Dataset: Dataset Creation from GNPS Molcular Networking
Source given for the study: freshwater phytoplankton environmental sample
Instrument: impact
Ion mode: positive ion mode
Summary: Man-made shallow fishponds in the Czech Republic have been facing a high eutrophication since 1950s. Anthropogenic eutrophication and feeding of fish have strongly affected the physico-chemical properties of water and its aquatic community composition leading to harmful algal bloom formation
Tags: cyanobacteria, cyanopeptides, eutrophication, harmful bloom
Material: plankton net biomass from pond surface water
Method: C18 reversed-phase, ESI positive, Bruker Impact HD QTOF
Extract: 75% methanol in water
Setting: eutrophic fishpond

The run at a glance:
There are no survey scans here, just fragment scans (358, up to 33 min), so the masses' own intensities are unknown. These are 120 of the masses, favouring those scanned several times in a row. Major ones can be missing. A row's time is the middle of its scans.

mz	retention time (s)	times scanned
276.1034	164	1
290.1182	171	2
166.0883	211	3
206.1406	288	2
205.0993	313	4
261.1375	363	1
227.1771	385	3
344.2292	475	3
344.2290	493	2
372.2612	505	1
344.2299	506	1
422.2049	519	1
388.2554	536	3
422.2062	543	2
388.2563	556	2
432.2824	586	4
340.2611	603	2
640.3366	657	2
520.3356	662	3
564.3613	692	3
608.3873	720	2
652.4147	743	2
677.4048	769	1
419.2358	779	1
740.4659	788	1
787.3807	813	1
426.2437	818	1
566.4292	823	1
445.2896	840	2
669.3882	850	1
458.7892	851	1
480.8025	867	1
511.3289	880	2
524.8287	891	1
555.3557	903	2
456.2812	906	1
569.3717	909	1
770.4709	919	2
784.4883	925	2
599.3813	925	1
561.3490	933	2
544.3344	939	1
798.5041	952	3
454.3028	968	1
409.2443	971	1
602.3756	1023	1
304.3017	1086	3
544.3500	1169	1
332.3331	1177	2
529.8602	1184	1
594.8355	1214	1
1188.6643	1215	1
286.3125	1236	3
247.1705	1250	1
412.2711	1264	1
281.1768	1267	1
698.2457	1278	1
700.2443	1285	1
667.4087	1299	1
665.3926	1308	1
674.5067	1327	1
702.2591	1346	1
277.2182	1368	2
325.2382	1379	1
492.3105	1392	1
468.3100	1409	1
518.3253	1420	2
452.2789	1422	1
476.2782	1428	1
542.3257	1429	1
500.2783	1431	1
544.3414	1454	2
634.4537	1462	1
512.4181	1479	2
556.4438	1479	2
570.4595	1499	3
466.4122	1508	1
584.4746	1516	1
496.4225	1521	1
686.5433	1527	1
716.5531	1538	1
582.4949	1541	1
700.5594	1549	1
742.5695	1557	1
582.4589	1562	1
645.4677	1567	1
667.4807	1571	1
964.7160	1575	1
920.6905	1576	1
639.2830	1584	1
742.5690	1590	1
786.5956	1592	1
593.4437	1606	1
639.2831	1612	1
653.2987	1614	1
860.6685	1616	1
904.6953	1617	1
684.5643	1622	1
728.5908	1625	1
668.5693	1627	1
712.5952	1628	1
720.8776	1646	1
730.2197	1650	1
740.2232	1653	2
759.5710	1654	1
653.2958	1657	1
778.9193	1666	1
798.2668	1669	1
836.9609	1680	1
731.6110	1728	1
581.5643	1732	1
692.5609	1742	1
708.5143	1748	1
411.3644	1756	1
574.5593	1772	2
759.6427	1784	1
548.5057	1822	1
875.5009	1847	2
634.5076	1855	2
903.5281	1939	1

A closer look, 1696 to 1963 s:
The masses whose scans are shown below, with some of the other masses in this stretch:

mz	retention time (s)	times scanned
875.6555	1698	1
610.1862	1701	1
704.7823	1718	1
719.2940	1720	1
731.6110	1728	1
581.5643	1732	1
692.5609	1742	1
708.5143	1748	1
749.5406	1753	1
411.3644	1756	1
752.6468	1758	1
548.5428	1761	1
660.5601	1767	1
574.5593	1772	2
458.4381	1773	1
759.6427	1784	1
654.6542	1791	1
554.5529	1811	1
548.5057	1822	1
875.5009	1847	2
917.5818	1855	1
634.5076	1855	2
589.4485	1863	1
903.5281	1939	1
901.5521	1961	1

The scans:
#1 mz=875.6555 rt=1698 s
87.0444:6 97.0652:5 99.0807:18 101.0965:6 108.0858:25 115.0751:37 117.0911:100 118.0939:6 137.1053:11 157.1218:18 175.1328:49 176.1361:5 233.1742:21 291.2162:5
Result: By mass alone: 117.0911 C6H13O2+, 101.0965 C6H13O+, 99.0807 C6H11O+, 87.0444 C4H7O2+. No formula scored well. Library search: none.

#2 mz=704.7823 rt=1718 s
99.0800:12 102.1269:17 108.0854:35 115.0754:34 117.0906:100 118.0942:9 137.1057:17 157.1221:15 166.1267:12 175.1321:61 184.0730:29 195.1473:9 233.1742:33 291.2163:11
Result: By mass alone: 115.0754 C6H11O2+, 102.1269 C6H16N+. No formula scored well. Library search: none.

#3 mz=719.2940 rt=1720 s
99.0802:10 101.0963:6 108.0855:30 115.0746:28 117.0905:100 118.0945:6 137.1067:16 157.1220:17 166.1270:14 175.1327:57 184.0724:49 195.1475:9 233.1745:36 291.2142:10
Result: By mass alone: 137.1067 C8H13N2+, 101.0963 C6H13O+. No formula scored well. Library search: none.

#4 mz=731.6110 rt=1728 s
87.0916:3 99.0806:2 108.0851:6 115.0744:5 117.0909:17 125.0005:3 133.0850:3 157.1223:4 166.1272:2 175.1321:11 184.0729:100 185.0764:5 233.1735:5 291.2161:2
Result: Lipid: SM 36:1;O2 (C41H83N2O6P, [M+H]+).
Annotated peaks: m/z 115.0744 C6H11O2+; m/z 117.0909 C6H13O2+; m/z 157.1223 C9H17O2+; m/z 175.1321 C9H19O3+; m/z 184.0729 C5H15NO4P+

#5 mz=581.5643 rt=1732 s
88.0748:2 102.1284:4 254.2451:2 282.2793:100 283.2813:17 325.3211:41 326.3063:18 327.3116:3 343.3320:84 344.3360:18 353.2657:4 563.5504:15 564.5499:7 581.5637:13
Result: [M+H]+ of C36H72N2O3; a weak lead is CCCCCCCCCCCCCCCC(=O)NCCN(CCO)C(=O)CCCCCCCCCCCCCCC or something close to it. Estimated probability 0.58. Class: Fatty Acyls.
Annotated peaks: m/z 282.2793 C18H36NO+; m/z 325.3211 C20H41N2O+; m/z 326.3063 C20H40NO2+; m/z 343.3320 C20H43N2O2+; m/z 563.5504 C36H71N2O2+ (loss of H2O); m/z 581.5637 precursor

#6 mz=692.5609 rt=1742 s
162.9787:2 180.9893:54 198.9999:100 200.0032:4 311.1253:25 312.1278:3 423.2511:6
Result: Tentative formulas, best first: C38H79NO7P+, score 0.69. If right, neutral C38H78NO7P, [M+H]+. Under C38H79NO7P+: assigned product ions: 423.2511 C20H40O7P+, 198.9999 C4H8O7P+, 180.9893 C4H6O6P+. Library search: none.

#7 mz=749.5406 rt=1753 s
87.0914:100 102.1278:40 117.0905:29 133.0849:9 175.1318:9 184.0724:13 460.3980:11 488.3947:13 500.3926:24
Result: By mass alone: 102.1278 C6H16N+, 87.0914 C4H11N2+. No formula scored well. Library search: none.

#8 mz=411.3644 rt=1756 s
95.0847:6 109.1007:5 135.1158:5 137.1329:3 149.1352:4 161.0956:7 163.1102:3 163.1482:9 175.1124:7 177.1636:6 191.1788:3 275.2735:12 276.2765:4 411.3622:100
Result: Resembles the [M+H]+ spectrum of Cholest-4,6-Dien-3-One (CC(C)CCCC(C)C1CCC2C3C=CC4=CC(=O)CCC4(C)C3CCC12C, m/z 383.3308); the precursor differs by +C2H4. Formula C29H46O, [M+H]+. The link is tentative.
Annotated peaks: m/z 95.0847 C7H11+; m/z 109.1007 C8H13+; m/z 135.1158 C10H15+; m/z 137.1329 C10H17+; m/z 161.0956 C11H13O+; m/z 163.1482 C12H19+; m/z 175.1124 C12H15O+; m/z 177.1636 C13H21+; m/z 191.1788 C14H23+; m/z 275.2735 C20H35+ (loss of C9H12O); m/z 411.3622 precursor

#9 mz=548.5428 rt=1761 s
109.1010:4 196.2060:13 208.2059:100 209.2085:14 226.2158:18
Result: Tentatively the lipid Cer 36:1;O2 (C36H71NO3, [M+H-H2O]+). Estimated probability 0.62.
Annotated peaks: m/z 196.2060 C13H26N+; m/z 208.2059 C14H26N+; m/z 226.2158 C14H28NO+

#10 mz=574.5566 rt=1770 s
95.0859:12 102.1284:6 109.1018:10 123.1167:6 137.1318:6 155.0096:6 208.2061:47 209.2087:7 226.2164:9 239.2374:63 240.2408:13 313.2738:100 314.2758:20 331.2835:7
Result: Tentatively the lipid Cer 38:2;O2 (C38H73NO3, [M+H-H2O]+). A better scan would help confirm this. Estimated probability 0.62.
Annotated peaks: m/z 95.0859 C7H11+; m/z 102.1284 C6H16N+; m/z 109.1018 C8H13+; m/z 123.1167 C9H15+; m/z 137.1318 C10H17+; m/z 208.2061 C14H26N+; m/z 226.2164 C14H28NO+; m/z 239.2374 C16H31O+; m/z 313.2738 C22H35N+•

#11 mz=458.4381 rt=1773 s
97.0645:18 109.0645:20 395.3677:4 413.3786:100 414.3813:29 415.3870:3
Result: Mass differences fit C2H7N to 413.3786. Tentative formulas, best first: C31H56NO+, score 0.86. If right, neutral C31H55NO, [M+H]+. Under C31H56NO+: fragment formulas: 413.3786 C29H49O+, 395.3677 C29H47+, 109.0645 C7H9O+, 97.0645 C6H9O+. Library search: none.

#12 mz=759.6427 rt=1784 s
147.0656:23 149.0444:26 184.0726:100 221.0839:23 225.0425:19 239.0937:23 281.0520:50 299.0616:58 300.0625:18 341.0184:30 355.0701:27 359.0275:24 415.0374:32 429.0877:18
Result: Fragments are those of a sphingomyelin. Mass fits SM 38:1;O2, C43H87N2O6P, as [M+H]+. Sum composition; the individual chains are not resolved.
Annotated peaks: m/z 184.0726 C5H15NO4P+

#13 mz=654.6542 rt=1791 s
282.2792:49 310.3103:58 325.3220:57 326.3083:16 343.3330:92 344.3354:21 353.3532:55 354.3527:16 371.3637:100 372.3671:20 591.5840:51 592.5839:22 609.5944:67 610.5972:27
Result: Mass differences fit C2H7N to 609.5944. No formula scored well. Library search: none.

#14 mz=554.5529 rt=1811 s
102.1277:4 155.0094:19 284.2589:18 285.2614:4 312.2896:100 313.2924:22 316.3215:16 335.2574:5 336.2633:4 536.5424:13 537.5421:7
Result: Tentative formulas, best first: C35H72NO3+, score 0.94. If right, neutral C35H71NO3, [M+H]+. Under C35H72NO3+: assigned product ions: 316.3215 C19H42NO2+, 312.2896 C19H38NO2+, 284.2589 C17H34NO2+. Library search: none.

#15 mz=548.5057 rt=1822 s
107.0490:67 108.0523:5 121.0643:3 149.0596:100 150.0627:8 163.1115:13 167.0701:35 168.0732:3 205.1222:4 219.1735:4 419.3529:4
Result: [M+NH4]+ of C35H62O3; probably Irganox 1076, CCCCCCCCCCCCCCCCCCOC(=O)CCc1cc(C(C)(C)C)c(O)c(C(C)(C)C)c1 or a near isomer. Estimated probability 0.82. Class: Fatty Acyls.
Annotated peaks: m/z 107.0490 C7H7O+; m/z 149.0596 C9H9O2+; m/z 163.1115 C11H15O+; m/z 167.0701 C9H11O3+; m/z 205.1222 C13H17O2+

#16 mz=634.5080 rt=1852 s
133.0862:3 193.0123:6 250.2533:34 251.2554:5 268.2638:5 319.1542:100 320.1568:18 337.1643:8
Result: Ion formula C38H68NO6+; adduct and structure open. Estimated probability 0.93. Class: Benzene and substituted derivatives.
Annotated peaks: m/z 193.0123 C9H5O5+; m/z 250.2533 C17H32N+; m/z 268.2638 C17H34NO+; m/z 319.1542 C18H23O5+; m/z 337.1643 C18H25O6+

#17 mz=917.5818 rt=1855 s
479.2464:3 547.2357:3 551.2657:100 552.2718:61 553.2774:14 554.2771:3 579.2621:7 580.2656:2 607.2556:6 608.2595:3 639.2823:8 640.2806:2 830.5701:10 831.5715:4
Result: Ion formula probably C56H77N4O7+. Estimated probability 0.68.
Ranked candidates for C56H76N4O7 [M+H]+: C=Cc1c(C)c2cc3nc(c4c5nc(cc6[nH]c(cc1[nH]2)c(C)c6CC)C(C)=C5C(=O)OC4(OC)C(=O)OC)C(CCC(=O)OCC=C(C)CCCC(C)CCCC(C)CCCC(C)C)C3C: 17%; C=Cc1c2[nH]c(c1C)C=C1N=C(C(=C(O)C(=O)OC)C3=NC(=CC4=NC(=C2)C(C)=C4CC)C(C)=C3C(=O)OC)C(CCC(=O)OCC=C(C)CCCC(C)CCCC(C)CCCC(C)C)C1C: 6%; none of these: 77%
Annotated peaks: m/z 551.2657 C33H35N4O4+; m/z 579.2621 C34H35N4O5+; m/z 607.2556 C35H35N4O6+; m/z 639.2823 C36H39N4O7+

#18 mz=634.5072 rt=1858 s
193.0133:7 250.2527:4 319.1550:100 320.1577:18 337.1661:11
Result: Ion C38H68NO6+, likely [M+NH4]+ of C38H64O6; structure open. Estimated probability 0.91. Class: Benzene and substituted derivatives.
Ranked candidates for C38H64O6 [M+NH4]+: CCCCCCCCCCOC(=O)c1ccc(C(=O)OCCCCCCCCC)cc1C(=O)OCCCCCCCCCC (in silico): 6%; CC(C)CCCCCCCOC(=O)c1ccc(C(=O)OCCCCCCCC(C)C)c(C(=O)OCCCCCCC(C)C)c1 (in silico): 4%; none of these: 90%
Annotated peaks: m/z 193.0133 C9H5O5+; m/z 319.1550 C18H23O5+

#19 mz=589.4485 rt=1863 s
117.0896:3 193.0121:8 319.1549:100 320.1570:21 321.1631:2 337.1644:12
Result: Ion C36H61O6+, likely [M+H]+ of C36H60O6; structure open. Estimated probability 0.94. Class: Benzene and substituted derivatives.
Ranked candidates for C36H60O6 [M+H]+: trinonyl benzene-1,2,4-tricarboxylate, CCCCCCCCCOC(=O)c1ccc(C(=O)OCCCCCCCCC)c(C(=O)OCCCCCCCCC)c1: 22%; tris(7-methyloctyl) benzene-1,2,4-tricarboxylate, CC(C)CCCCCCOC(=O)c1ccc(C(=O)OCCCCCCC(C)C)c(C(=O)OCCCCCCC(C)C)c1: 17%; trinonyl benzene-1,2,3-tricarboxylate, CCCCCCCCCOC(=O)c1cccc(C(=O)OCCCCCCCCC)c1C(=O)OCCCCCCCCC: 3%; none of these: 58%
Annotated peaks: m/z 193.0121 C9H5O5+; m/z 319.1549 C18H23O5+; m/z 337.1644 C18H25O6+

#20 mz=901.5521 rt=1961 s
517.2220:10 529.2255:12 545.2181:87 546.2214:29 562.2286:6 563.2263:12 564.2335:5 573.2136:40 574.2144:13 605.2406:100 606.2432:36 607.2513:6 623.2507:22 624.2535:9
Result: [M+H]+ of C55H72N4O7; a weak lead is C=Cc1c(C)c2cc3nc(c4c5[nH]c(cc6nc(cc1[nH]2)C(C=O)=C6CC)c(C)c5C(=O)C4(O)C(=O)OC)C(CCC(=O)OCC=C(C)CCCC(C)CCCC(C)CCCC(C)C)C3C or something close to it. Estimated probability 0.50. Class: Tetrapyrroles and derivatives.
Annotated peaks: m/z 529.2255 C33H29N4O3+; m/z 545.2181 C33H29N4O4+; m/z 563.2263 C33H31N4O5+; m/z 564.2335 C35H34NO6+; m/z 573.2136 C34H29N4O5+; m/z 605.2406 C35H33N4O6+; m/z 607.2513 C35H35N4O6+; m/z 623.2507 C35H35N4O7+

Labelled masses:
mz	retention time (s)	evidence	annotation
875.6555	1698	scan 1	unknown
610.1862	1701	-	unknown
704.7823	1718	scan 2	unknown
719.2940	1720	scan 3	unknown
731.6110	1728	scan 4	SM 36:1;O2, C41H83N2O6P [M+H]+
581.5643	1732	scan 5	tentatively CCCCCCCCCCCCCCCC(=O)NCCN(CCO)C(=O)CCCCCCCCCCCCCCC or an isomer, C36H72N2O3 [M+H]+, usually a lab contaminant
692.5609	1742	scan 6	unknown
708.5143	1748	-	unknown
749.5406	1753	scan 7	unknown
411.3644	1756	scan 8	probably C29H46O [M+H]+
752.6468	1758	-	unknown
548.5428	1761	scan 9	tentatively Cer 36:1;O2, C36H71NO3 [M+H-H2O]+
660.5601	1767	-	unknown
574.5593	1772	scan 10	tentatively Cer 38:2;O2, C38H73NO3 [M+H-H2O]+
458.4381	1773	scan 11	unknown
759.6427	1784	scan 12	SM 38:1;O2, C43H87N2O6P [M+H]+
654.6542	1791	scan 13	unknown
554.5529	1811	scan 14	unknown
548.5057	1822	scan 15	likely Irganox 1076 or an isomer, C35H62O3 [M+NH4]+, usually a lab contaminant
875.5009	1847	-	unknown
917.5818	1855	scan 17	tentatively C56H77N4O7+
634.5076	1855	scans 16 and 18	probably C38H64O6 [M+NH4]+
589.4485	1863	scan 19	probably C36H60O6 [M+H]+
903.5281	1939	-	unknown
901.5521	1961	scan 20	tentatively C=Cc1c(C)c2cc3nc(c4c5[nH]c(cc6nc(cc1[nH]2)C(C=O)=C6CC)c(C)c5C(=O)C4(O)C(=O)OC)C(CCC(=O)OCC=C(C)CCCC(C)CCCC(C)CCCC(C)C)C3C or an isomer, C55H72N4O7 [M+H]+